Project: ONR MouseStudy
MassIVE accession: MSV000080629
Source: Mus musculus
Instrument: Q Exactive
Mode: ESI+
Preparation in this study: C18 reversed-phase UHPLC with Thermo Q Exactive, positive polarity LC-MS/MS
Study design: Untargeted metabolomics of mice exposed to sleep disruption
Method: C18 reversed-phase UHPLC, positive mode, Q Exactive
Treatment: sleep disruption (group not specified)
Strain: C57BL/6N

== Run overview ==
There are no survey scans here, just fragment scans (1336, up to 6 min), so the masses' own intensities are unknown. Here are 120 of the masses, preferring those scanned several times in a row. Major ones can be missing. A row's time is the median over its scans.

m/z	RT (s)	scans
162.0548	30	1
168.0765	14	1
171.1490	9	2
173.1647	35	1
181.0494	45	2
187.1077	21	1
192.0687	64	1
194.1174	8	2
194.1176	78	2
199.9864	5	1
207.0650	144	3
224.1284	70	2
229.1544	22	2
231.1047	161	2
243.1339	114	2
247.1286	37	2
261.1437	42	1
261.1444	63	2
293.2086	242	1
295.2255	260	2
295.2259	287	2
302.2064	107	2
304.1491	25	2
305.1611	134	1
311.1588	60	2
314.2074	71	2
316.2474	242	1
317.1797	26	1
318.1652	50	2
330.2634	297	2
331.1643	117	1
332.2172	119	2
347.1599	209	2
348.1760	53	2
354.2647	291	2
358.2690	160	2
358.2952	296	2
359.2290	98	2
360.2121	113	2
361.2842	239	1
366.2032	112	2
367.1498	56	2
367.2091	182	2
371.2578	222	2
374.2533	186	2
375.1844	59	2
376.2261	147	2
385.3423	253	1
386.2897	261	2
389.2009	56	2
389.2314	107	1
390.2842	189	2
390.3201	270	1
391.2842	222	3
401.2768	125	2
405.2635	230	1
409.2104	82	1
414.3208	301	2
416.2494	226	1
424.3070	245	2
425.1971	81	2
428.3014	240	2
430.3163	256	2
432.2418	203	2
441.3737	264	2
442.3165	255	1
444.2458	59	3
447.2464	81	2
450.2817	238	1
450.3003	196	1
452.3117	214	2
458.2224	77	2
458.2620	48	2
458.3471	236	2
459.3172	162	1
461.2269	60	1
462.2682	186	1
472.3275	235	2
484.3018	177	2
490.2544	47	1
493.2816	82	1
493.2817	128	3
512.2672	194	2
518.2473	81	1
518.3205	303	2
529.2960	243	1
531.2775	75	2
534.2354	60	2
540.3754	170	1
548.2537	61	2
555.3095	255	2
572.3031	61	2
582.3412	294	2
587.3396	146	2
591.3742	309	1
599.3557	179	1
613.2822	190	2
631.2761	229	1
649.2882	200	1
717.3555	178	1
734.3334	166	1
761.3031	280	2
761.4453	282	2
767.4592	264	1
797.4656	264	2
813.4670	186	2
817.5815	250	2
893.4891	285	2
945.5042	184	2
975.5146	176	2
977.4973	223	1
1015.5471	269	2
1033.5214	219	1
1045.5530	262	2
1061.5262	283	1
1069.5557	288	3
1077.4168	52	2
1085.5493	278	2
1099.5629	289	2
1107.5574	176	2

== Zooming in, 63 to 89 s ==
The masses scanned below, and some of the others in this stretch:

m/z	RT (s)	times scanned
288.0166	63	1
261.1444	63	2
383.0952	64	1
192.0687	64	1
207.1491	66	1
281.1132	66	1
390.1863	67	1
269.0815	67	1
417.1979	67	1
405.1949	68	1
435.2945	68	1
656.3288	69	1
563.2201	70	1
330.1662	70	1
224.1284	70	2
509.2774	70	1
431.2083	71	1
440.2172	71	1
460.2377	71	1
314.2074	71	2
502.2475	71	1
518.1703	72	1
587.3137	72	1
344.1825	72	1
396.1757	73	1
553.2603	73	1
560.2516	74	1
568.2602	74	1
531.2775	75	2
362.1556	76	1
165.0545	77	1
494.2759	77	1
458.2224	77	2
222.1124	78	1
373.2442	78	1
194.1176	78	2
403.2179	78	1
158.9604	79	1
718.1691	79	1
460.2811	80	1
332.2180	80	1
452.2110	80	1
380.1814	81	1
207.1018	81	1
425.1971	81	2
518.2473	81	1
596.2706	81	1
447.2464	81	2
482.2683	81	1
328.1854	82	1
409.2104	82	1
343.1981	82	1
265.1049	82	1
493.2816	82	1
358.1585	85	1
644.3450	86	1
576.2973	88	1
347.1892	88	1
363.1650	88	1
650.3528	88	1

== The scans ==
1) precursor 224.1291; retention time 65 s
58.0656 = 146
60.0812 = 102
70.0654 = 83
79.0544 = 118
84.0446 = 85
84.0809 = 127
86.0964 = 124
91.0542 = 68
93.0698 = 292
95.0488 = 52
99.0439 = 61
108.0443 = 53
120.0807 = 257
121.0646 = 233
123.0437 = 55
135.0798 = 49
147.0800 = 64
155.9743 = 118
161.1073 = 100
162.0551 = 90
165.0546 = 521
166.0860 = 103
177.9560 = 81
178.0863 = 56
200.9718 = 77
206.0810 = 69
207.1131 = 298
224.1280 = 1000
Best ion formula, uncertain: C12H18NO3+. A better scan would help confirm this.
Peak assignments: 58.0656 C3H8N+ loss of C9H10O3; 60.0812 C3H10N+ loss of C9H8O3; 70.0654 C4H8N+ loss of C8H10O3; 79.0544 C6H7+ loss of C6H11NO3; 84.0446 C4H6NO+ loss of C8H12O2; 84.0809 C5H10N+ loss of C7H8O3; 86.0964 C5H12N+ loss of C7H6O3; 91.0542 C7H7+ loss of C5H11NO3; 93.0698 C7H9+ loss of C5H9NO3; 95.0488 C6H7O+ loss of C6H11NO2; 99.0439 C5H7O2+ loss of C7H11NO; 108.0443 C6H6NO+ loss of C6H12O2; 120.0807 C8H10N+ loss of C4H8O3; 121.0646 C8H9O+ loss of C4H9NO2; 123.0437 C7H7O2+ loss of C5H11NO; 135.0798 C9H11O+ loss of C3H7NO2; 147.0800 C10H11O+ loss of C2H7NO2; 162.0551 C9H8NO2+; 165.0546 C9H9O3+ loss of C3H9N; 166.0860 C9H12NO2+ loss of C3H6O; 178.0863 C10H12NO2+ loss of C2H6O; 224.1280 C12H18NO3+ precursor

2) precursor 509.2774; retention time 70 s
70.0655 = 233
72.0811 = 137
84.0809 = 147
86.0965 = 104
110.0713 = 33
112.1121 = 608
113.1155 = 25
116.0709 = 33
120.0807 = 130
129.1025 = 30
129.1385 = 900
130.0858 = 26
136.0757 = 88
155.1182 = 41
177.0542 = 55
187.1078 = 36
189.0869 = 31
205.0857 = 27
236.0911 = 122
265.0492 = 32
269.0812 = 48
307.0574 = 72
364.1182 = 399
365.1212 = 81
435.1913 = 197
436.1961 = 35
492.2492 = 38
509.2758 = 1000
Likely formula C28H36N4O5 ([M+H]+, ion C28H37N4O5+). A better scan would help confirm this.
Peak assignments: 70.0655 C4H8N+; 72.0811 C4H10N+; 84.0809 C5H10N+; 86.0965 C5H12N+; 112.1121 C7H14N+; 120.0807 C8H10N+; 129.1385 C7H17N2+; 136.0757 C8H10NO+; 155.1182 C8H15N2O+; 177.0542 C10H9O3+; 236.0911 C12H14NO4+; 364.1182 C21H18NO5+ loss of C7H19N3; 435.1913 C25H27N2O5+ loss of C3H10N2; 492.2492 C28H34N3O5+ loss of NH3; 509.2758 C28H37N4O5+ precursor

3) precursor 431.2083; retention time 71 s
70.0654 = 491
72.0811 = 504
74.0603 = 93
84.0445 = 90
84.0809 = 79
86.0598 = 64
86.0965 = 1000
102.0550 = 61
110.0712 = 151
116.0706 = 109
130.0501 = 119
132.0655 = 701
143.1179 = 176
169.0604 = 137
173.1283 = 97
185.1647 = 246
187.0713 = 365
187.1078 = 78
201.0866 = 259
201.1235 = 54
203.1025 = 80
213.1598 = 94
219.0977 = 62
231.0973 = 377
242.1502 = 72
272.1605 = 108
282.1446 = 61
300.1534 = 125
By mass alone: 169.0604 C7H9N2O3+, 143.1179 C7H15N2O+, 132.0655 C5H10NO3+, 130.0501 C5H8NO3+, 116.0706 C5H10NO2+, 110.0712 C5H8N3+, 102.0550 C4H8NO2+, 86.0965 C5H12N+, 86.0598 C4H8NO+, 84.0809 C5H10N+, 84.0445 C4H6NO+, 74.0603 C3H8NO+, 72.0811 C4H10N+, 70.0654 C4H8N+. Possible markers: 110.0712 (histidine immonium), 86.0965 (leucine or isoleucine immonium), 70.0654 (proline immonium).

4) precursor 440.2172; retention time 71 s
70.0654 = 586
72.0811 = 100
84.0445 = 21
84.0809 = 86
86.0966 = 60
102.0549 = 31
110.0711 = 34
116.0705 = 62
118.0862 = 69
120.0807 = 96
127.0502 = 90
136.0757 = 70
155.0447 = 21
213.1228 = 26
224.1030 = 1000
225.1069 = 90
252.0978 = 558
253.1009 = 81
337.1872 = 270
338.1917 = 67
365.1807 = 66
By mass alone: 136.0757 C8H10NO+, 127.0502 C5H7N2O2+, 120.0807 C8H10N+, 118.0862 C5H12NO2+, 116.0705 C5H10NO2+, 86.0966 C5H12N+, 84.0809 C5H10N+, 72.0811 C4H10N+, 70.0654 C4H8N+. Possible markers: 70.0654 (proline immonium).

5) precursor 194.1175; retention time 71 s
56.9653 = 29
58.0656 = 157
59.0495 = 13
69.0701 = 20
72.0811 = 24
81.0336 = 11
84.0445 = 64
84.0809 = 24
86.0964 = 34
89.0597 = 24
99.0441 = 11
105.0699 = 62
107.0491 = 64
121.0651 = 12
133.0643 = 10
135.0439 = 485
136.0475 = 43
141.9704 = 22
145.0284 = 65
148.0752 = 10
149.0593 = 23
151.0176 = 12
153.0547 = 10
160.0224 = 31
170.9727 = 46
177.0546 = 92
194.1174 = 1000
Likely formula C11H15NO2 ([M+H]+, ion C11H16NO2+).
Peak assignments: 58.0656 C3H8N+ loss of C8H8O2; 69.0701 C5H9+ loss of C6H7NO2; 72.0811 C4H10N+ loss of C7H6O2; 84.0445 C4H6NO+ loss of C7H10O; 84.0809 C5H10N+ loss of C6H6O2; 86.0964 C5H12N+ loss of C6H4O2; 105.0699 C8H9+ loss of C3H7NO2; 107.0491 C7H7O+ loss of C4H9NO; 135.0439 C8H7O2+ loss of C3H9N; 149.0593 C9H9O2+ loss of C2H7N; 194.1174 C11H16NO2+ precursor

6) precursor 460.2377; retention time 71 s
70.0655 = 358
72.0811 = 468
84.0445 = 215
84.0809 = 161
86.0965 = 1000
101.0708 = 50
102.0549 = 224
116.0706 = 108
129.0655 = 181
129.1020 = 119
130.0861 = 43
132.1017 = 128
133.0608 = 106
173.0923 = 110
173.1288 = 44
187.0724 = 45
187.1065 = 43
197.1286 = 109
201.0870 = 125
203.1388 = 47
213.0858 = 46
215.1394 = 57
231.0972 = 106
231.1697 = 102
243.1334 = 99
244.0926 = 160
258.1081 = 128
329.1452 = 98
Likely formula C19H33N5O8 ([M+H]+, ion C19H34N5O8+).
Peak assignments: 70.0655 C4H8N+; 72.0811 C4H10N+; 84.0445 C4H6NO+; 84.0809 C5H10N+; 86.0965 C5H12N+; 101.0708 C4H9N2O+; 102.0549 C4H8NO2+; 116.0706 C5H10NO2+; 129.0655 C5H9N2O2+; 129.1020 C6H13N2O+; 130.0861 C6H12NO2+; 132.1017 C6H14NO2+; 133.0608 C4H9N2O3+; 173.0923 C7H13N2O3+; 173.1288 C8H17N2O2+; 197.1286 C10H17N2O2+; 201.0870 C8H13N2O4+; 203.1388 C9H19N2O3+; 215.1394 C10H19N2O3+; 231.0972 C9H15N2O5+; 231.1697 C11H23N2O3+; 243.1334 C11H19N2O4+; 244.0926 C9H14N3O5+; 258.1081 C10H16N3O5+; 329.1452 C13H21N4O6+ loss of C6H13NO2

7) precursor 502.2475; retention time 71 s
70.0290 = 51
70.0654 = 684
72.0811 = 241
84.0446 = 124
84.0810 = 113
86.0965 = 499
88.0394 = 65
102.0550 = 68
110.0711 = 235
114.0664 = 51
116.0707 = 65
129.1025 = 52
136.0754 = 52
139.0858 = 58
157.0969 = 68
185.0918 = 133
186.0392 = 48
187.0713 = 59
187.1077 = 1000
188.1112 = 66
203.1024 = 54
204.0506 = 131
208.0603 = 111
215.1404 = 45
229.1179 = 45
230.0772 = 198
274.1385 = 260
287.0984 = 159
By mass alone: 129.1025 C6H13N2O+, 116.0707 C5H10NO2+, 110.0711 C5H8N3+, 102.0550 C4H8NO2+, 88.0394 C3H6NO2+, 86.0965 C5H12N+, 84.0810 C5H10N+, 84.0446 C4H6NO+, 72.0811 C4H10N+, 70.0654 C4H8N+, 70.0290 C3H4NO+. Possible markers: 110.0711 (histidine immonium), 86.0965 (leucine or isoleucine immonium), 70.0654 (proline immonium).

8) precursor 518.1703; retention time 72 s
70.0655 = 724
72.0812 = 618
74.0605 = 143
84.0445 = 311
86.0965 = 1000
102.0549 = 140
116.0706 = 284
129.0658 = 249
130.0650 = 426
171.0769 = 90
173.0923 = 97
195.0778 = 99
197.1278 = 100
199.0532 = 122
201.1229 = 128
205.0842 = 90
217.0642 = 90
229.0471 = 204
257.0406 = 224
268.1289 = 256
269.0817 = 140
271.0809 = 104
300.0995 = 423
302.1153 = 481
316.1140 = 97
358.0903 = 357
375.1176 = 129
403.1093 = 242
By mass alone: 130.0650 C9H8N+, 129.0658 C5H9N2O2+, 116.0706 C5H10NO2+, 102.0549 C4H8NO2+, 86.0965 C5H12N+, 84.0445 C4H6NO+, 74.0605 C3H8NO+, 72.0812 C4H10N+, 70.0655 C4H8N+. Possible markers: 130.0650 (indole methylene), 86.0965 (leucine or isoleucine immonium), 84.0445 (glutamate or glutamine fragment). Candidate ion formulas, none certain: C23H28N5O7S+ 0.34.

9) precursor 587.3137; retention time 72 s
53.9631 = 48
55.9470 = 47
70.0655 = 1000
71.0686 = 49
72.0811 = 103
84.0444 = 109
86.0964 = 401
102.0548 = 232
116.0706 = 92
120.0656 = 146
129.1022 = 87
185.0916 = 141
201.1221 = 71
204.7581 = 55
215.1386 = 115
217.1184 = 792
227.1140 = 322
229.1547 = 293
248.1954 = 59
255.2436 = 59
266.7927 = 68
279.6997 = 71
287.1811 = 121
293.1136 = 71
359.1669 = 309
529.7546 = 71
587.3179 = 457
By mass alone: 129.1022 C6H13N2O+, 120.0656 C4H10NO3+, 116.0706 C5H10NO2+, 102.0548 C4H8NO2+, 86.0964 C5H12N+, 84.0444 C4H6NO+, 72.0811 C4H10N+, 70.0655 C4H8N+. Possible markers: 86.0964 (leucine or isoleucine immonium), 70.0655 (proline immonium).

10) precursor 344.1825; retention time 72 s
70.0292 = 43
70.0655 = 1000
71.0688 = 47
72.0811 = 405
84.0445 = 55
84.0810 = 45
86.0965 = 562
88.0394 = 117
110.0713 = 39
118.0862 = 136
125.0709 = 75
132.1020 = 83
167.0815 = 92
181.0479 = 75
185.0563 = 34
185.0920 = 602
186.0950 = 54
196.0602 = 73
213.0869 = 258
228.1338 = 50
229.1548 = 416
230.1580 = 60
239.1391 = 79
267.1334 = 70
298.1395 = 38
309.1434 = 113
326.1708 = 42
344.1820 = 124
Tentatively Asp-Pro-Ile, CCC(C)C(NC(=O)C1CCCN1C(=O)C(N)CC(=O)O)C(=O)O or a related isomer (C15H25N3O6, [M+H]+).
Peak assignments: 70.0292 C3H4NO+; 70.0655 C4H8N+; 72.0811 C4H10N+; 84.0445 C4H6NO+; 84.0810 C5H10N+; 86.0965 C5H12N+; 88.0394 C3H6NO2+; 118.0862 C5H12NO2+; 125.0709 C6H9N2O+; 132.1020 C6H14NO2+; 167.0815 C8H11N2O2+ loss of C7H15NO4; 185.0920 C8H13N2O3+ loss of C7H13NO3; 196.0602 C9H10NO4+ loss of C6H16N2O2; 213.0869 C9H13N2O4+ loss of C6H13NO2; 228.1338 C10H18N3O3+ loss of C5H8O3; 229.1548 C11H21N2O3+ loss of C4H5NO3; 239.1391 C12H19N2O3+ loss of C3H7NO3; 267.1334 C13H19N2O4+ loss of C2H7NO2; 309.1434 C15H21N2O5+ loss of H2O + NH3; 326.1708 C15H24N3O5+ loss of H2O; 344.1820 C15H26N3O6+ precursor
Structure candidates for C15H25N3O6 [M+H]+, most likely first: Asp-Pro-Ile, CCC(C)C(NC(=O)C1CCCN1C(=O)C(N)CC(=O)O)C(=O)O: 24%; Asp-Pro-Leu, CC(C)CC(NC(=O)C1CCCN1C(=O)C(N)CC(=O)O)C(=O)O: 16%; none of these: 60%

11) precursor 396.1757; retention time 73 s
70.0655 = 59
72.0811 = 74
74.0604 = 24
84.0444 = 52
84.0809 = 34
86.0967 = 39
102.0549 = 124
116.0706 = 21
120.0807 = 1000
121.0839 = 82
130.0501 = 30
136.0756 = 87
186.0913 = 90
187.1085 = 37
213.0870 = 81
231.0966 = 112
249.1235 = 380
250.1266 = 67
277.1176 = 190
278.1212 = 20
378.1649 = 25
Tentatively Phe-Glu-Thr, CC(O)C(NC(=O)C(CCC(=O)O)NC(=O)C(N)Cc1ccccc1)C(=O)O or a related isomer (C18H25N3O7, [M+H]+).
Peak assignments: 70.0655 C4H8N+; 72.0811 C4H10N+; 84.0444 C4H6NO+; 102.0549 C4H8NO2+; 120.0807 C8H10N+; 136.0756 C8H10NO+; 186.0913 C12H12NO+; 213.0870 C9H13N2O4+ loss of C9H13NO3; 231.0966 C9H15N2O5+ loss of C9H11NO2; 249.1235 C13H17N2O3+ loss of C5H9NO4; 277.1176 C14H17N2O4+ loss of C4H9NO3
Structure candidates for C18H25N3O7 [M+H]+, most likely first: Phe-Glu-Thr, CC(O)C(NC(=O)C(CCC(=O)O)NC(=O)C(N)Cc1ccccc1)C(=O)O: 40%; Glu-Phe-Thr, CC(O)C(NC(=O)C(Cc1ccccc1)NC(=O)C(N)CCC(=O)O)C(=O)O: 20%; none of these: 40%

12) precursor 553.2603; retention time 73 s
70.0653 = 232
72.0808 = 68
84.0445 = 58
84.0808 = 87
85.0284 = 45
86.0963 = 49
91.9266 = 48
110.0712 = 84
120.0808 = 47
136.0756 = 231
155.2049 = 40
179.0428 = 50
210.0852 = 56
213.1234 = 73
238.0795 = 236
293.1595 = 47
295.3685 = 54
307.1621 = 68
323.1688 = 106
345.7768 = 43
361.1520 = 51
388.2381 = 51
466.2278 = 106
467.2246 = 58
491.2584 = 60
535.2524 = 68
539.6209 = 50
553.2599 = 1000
Likely formula C22H38N6O9 ([M+Na]+, ion C22H38N6NaO9+). This ion alone may not settle the call.
Peak assignments: 70.0653 C4H8N+; 72.0808 C4H10N+; 84.0445 C4H6NO+; 84.0808 C5H10N+; 85.0284 C4H5O2+; 86.0963 C5H12N+; 110.0712 C5H8N3+; 120.0808 C8H10N+; 136.0756 C8H10NO+; 179.0428 C6H8N2NaO3+; 210.0852 C7H13N3NaO3+; 213.1234 C10H17N2O3+; 238.0795 C8H13N3NaO4+; 388.2381 C13H34N5O8+ loss of C9H4NNaO; 491.2584 C21H36N6NaO6+ loss of CH2O3; 553.2599 C22H38N6NaO9+ precursor

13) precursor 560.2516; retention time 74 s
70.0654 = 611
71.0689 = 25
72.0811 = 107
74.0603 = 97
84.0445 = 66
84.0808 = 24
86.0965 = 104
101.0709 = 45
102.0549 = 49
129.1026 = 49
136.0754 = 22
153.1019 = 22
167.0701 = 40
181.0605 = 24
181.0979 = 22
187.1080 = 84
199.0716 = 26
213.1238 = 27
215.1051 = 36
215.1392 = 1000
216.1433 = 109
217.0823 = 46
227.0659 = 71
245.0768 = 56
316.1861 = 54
By mass alone: 86.0965 C5H12N+, 84.0445 C4H6NO+, 74.0603 C3H8NO+, 72.0811 C4H10N+, 70.0654 C4H8N+. Possible markers: 70.0654 (proline immonium).

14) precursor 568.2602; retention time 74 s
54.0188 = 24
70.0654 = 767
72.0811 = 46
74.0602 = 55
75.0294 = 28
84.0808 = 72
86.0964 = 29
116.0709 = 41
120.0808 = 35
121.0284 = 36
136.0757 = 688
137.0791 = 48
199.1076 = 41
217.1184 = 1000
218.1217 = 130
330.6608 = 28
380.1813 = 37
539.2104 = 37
By mass alone: 136.0757 C8H10NO+, 84.0808 C5H10N+, 74.0602 C3H8NO+, 70.0654 C4H8N+. Possible markers: 136.0757 (tyrosine immonium), 70.0654 (proline immonium).

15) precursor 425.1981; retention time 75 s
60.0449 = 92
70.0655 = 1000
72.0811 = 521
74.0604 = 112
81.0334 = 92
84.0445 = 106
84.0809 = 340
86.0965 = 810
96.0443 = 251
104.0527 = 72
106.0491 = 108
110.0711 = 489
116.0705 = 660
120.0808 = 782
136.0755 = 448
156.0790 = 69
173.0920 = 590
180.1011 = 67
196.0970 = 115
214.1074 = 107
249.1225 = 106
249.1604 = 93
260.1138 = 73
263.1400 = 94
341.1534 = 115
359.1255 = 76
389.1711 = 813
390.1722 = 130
Best ion formula, uncertain: C17H30N4NaO7+. This ion alone may not settle the call.
Peak assignments: 60.0449 C2H6NO+; 70.0655 C4H8N+; 72.0811 C4H10N+; 74.0604 C3H8NO+; 81.0334 C5H5O+; 84.0445 C4H6NO+; 84.0809 C5H10N+; 86.0965 C5H12N+; 96.0443 C5H6NO+; 106.0491 C3H8NO3+; 110.0711 C5H8N3+; 116.0705 C5H10NO2+; 120.0808 C8H10N+; 136.0755 C8H10NO+; 156.0790 C9H11NNa+; 173.0920 C7H13N2O3+; 180.1011 C10H14NO2+; 196.0970 C10H14NO3+; 214.1074 C10H16NO4+; 249.1225 C13H17N2O3+; 249.1604 C14H21N2O2+ loss of C3H9N2NaO5; 260.1138 C11H18NO6+ loss of C6H12N3NaO; 263.1400 C14H19N2O3+

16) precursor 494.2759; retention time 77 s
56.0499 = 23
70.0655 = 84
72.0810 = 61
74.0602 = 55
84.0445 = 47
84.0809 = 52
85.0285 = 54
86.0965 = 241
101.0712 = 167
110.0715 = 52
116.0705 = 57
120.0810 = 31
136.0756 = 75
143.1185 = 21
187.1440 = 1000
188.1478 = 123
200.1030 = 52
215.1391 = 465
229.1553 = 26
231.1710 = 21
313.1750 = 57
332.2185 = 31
By mass alone: 116.0705 C5H10NO2+, 101.0712 C4H9N2O+, 86.0965 C5H12N+, 85.0285 C4H5O2+, 84.0809 C5H10N+, 74.0602 C3H8NO+, 72.0810 C4H10N+, 70.0655 C4H8N+. Possible markers: 86.0965 (leucine or isoleucine immonium). Candidate ion formulas, none certain: C27H36N5O4+ 0.09.

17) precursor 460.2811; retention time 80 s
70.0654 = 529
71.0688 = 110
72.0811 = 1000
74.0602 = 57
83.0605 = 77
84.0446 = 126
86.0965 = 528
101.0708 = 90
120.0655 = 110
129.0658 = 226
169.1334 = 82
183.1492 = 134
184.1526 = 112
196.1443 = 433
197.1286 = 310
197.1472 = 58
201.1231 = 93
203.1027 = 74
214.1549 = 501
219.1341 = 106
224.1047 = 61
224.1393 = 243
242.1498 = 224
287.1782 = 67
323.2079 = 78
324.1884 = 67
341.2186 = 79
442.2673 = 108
By mass alone: 129.0658 C5H9N2O2+, 120.0655 C4H10NO3+, 101.0708 C4H9N2O+, 86.0965 C5H12N+, 84.0446 C4H6NO+, 83.0605 C4H7N2+, 74.0602 C3H8NO+, 72.0811 C4H10N+, 70.0654 C4H8N+. Possible markers: 86.0965 (leucine or isoleucine immonium), 70.0654 (proline immonium). Candidate ion formulas, none certain: C25H38N3O5+ 0.35.

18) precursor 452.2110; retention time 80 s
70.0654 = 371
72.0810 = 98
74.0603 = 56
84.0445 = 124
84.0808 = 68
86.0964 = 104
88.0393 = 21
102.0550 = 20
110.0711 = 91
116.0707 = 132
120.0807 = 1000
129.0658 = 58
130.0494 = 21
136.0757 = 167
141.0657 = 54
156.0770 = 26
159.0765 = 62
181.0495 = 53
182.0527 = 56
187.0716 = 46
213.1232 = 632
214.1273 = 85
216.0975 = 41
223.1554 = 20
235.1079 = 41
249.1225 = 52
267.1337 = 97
By mass alone: 159.0765 C6H11N2O3+, 141.0657 C6H9N2O2+, 136.0757 C8H10NO+, 129.0658 C5H9N2O2+, 120.0807 C8H10N+, 116.0707 C5H10NO2+, 110.0711 C5H8N3+, 86.0964 C5H12N+, 84.0808 C5H10N+, 84.0445 C4H6NO+, 74.0603 C3H8NO+, 72.0810 C4H10N+, 70.0654 C4H8N+. Possible markers: 136.0757 (tyrosine immonium), 120.0807 (phenylalanine immonium), 70.0654 (proline immonium).

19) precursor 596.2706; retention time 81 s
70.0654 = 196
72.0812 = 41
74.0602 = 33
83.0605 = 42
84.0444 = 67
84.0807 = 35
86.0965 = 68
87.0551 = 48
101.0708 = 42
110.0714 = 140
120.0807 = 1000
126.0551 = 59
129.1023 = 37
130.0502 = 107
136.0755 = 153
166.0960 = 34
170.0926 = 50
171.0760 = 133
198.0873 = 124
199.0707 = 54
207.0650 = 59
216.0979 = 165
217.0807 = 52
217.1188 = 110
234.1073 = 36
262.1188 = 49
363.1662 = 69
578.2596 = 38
Best ion formula, uncertain: C30H38N5O8+.
Peak assignments: 70.0654 C4H8N+; 72.0812 C4H10N+; 83.0605 C4H7N2+; 84.0444 C4H6NO+; 86.0965 C5H12N+; 87.0551 C3H7N2O+; 101.0708 C4H9N2O+; 110.0714 C5H8N3+; 120.0807 C8H10N+; 126.0551 C6H8NO2+; 130.0502 C5H8NO3+; 136.0755 C8H10NO+; 170.0926 C7H12N3O2+; 171.0760 C7H11N2O3+; 198.0873 C8H12N3O3+; 199.0707 C8H11N2O4+; 207.0650 C11H11O4+; 216.0979 C8H14N3O4+; 217.1188 C9H17N2O4+; 262.1188 C13H16N3O3+; 363.1662 C17H23N4O5+

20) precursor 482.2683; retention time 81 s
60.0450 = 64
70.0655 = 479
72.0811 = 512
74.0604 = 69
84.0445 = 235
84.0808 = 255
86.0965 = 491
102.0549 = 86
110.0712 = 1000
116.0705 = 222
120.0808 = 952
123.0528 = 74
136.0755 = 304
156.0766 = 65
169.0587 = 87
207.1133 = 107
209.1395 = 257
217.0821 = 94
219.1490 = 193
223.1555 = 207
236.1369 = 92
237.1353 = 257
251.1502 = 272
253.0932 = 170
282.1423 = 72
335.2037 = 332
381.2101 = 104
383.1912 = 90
By mass alone: 156.0766 C6H10N3O2+, 120.0808 C8H10N+, 116.0705 C5H10NO2+, 110.0712 C5H8N3+, 102.0549 C4H8NO2+, 86.0965 C5H12N+, 84.0808 C5H10N+, 84.0445 C4H6NO+, 74.0604 C3H8NO+, 72.0811 C4H10N+, 70.0655 C4H8N+, 60.0450 C2H6NO+. Possible markers: 120.0808 (phenylalanine immonium), 110.0712 (histidine immonium), 86.0965 (leucine or isoleucine immonium).

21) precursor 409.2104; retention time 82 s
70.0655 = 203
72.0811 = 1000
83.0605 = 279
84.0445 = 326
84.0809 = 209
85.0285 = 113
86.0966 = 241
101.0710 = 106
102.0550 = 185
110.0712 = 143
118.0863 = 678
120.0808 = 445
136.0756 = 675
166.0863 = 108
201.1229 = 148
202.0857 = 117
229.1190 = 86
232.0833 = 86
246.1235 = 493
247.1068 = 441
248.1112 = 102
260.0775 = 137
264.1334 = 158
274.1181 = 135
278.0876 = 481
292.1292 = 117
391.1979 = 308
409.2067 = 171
Tentatively Gln-Tyr-Val, CC(C)C(NC(=O)C(Cc1ccc(O)cc1)NC(=O)C(N)CCC(N)=O)C(=O)O or a related isomer (C19H28N4O6, [M+H]+).
Peak assignments: 70.0655 C4H8N+; 72.0811 C4H10N+; 83.0605 C4H7N2+; 84.0445 C4H6NO+; 84.0809 C5H10N+; 85.0285 C4H5O2+; 86.0966 C5H12N+; 101.0710 C4H9N2O+; 102.0550 C4H8NO2+; 110.0712 C5H8N3+; 118.0863 C5H12NO2+; 120.0808 C8H10N+; 136.0756 C8H10NO+; 166.0863 C9H12NO2+; 201.1229 C9H17N2O3+; 202.0857 C12H12NO2+; 229.1190 C10H17N2O4+ loss of C9H12N2O2; 246.1235 C13H16N3O2+ loss of C6H13NO4; 247.1068 C13H15N2O3+ loss of C6H14N2O3; 264.1334 C13H18N3O3+ loss of C6H11NO3; 274.1181 C14H16N3O3+ loss of C5H13NO3; 292.1292 C14H18N3O4+ loss of C5H11NO2; 391.1979 C19H27N4O5+ loss of H2O; 409.2067 C19H29N4O6+ precursor
Structure candidates for C19H28N4O6 [M+H]+, most likely first: Gln-Tyr-Val, CC(C)C(NC(=O)C(Cc1ccc(O)cc1)NC(=O)C(N)CCC(N)=O)C(=O)O: 40%; none of these: 60%

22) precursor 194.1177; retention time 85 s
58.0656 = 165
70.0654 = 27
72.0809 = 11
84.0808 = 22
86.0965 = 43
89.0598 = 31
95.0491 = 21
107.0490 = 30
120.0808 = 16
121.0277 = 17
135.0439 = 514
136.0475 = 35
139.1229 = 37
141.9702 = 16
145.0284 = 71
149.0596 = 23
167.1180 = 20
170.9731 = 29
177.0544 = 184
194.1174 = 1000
Best ion formula, uncertain: C11H16NO2+.
Peak assignments: 58.0656 C3H8N+ loss of C8H8O2; 70.0654 C4H8N+ loss of C7H8O2; 84.0808 C5H10N+ loss of C6H6O2; 86.0965 C5H12N+ loss of C6H4O2; 95.0491 C6H7O+ loss of C5H9NO; 107.0490 C7H7O+ loss of C4H9NO; 135.0439 C8H7O2+ loss of C3H9N; 149.0596 C9H9O2+ loss of C2H7N; 194.1174 C11H16NO2+ precursor
Structure candidates for C11H16NO2 [M]+, most likely first: (4-carboxyphenyl)methyl-trimethylazanium, C[N+](C)(C)Cc1ccc(C(=O)O)cc1: 16%; none of these: 84%

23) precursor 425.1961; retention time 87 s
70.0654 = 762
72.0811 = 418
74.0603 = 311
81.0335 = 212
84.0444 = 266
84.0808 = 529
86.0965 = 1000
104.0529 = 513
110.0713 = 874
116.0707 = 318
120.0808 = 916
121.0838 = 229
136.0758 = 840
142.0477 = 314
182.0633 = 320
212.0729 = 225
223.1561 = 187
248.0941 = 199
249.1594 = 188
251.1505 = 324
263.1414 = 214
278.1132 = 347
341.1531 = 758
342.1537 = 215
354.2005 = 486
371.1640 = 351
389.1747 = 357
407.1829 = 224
Precursor loses 2 H2O to 389.1747, 3 H2O to 371.1640. By mass alone: 136.0758 C8H10NO+, 120.0808 C8H10N+, 116.0707 C5H10NO2+, 110.0713 C5H8N3+, 86.0965 C5H12N+, 84.0808 C5H10N+, 84.0444 C4H6NO+, 81.0335 C5H5O+, 74.0603 C3H8NO+, 72.0811 C4H10N+, 70.0654 C4H8N+. Possible markers: 136.0758 (tyrosine immonium), 120.0808 (phenylalanine immonium), 110.0713 (histidine immonium). Candidate ion formulas, none certain: C18H29N6O4S+ 0.22.

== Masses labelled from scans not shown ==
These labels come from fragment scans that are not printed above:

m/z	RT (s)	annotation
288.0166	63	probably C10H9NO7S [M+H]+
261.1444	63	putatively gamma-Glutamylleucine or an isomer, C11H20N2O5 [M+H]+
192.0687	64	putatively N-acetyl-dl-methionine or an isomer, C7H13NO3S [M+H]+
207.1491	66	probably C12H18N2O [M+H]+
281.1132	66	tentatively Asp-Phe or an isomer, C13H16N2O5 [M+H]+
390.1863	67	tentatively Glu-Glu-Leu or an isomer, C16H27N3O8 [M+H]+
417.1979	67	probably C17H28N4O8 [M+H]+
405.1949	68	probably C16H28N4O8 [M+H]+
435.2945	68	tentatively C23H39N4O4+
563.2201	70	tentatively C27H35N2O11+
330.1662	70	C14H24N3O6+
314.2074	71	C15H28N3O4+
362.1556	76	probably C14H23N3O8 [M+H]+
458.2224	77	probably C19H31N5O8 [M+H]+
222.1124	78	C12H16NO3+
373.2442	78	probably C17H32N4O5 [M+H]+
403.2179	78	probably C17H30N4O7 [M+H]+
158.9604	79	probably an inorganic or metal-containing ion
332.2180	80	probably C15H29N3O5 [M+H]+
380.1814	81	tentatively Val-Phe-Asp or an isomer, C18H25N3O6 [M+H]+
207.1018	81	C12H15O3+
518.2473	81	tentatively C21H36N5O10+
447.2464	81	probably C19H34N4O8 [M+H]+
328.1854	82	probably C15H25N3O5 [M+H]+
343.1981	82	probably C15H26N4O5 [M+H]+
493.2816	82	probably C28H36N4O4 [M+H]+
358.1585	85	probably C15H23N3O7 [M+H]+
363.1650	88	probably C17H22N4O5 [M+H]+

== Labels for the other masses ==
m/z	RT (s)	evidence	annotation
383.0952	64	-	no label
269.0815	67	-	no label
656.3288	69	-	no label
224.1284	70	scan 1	tentatively C12H18NO3+
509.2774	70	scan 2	probably C28H36N4O5 [M+H]+
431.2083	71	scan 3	no label
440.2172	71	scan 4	no label
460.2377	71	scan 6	probably C19H33N5O8 [M+H]+
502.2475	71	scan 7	no label
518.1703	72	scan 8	no label
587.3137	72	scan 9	no label
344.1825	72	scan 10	tentatively Asp-Pro-Ile or an isomer, C15H25N3O6 [M+H]+
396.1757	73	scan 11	tentatively Phe-Glu-Thr or an isomer, C18H25N3O7 [M+H]+
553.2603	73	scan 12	probably C22H38N6O9 [M+Na]+
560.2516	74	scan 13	no label
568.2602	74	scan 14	no label
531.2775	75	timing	probably [M+H]+ of the molecule that gives 553.2603 (C22H38N6O9)
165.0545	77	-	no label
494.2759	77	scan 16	no label
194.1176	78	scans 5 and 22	probably C11H15NO2 [M+H]+
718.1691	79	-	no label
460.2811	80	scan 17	no label
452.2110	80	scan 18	no label
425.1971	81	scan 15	tentatively C17H30N4NaO7+
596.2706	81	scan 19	tentatively C30H38N5O8+
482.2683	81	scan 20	no label
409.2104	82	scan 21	tentatively Gln-Tyr-Val or an isomer, C19H28N4O6 [M+H]+
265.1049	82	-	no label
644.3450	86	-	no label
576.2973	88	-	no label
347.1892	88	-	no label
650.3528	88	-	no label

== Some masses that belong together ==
- At 73 s, 2 masses probably come from one molecule, C22H38N6O9: 553.2603 [M+Na]+ and 531.2775 [M+H]+.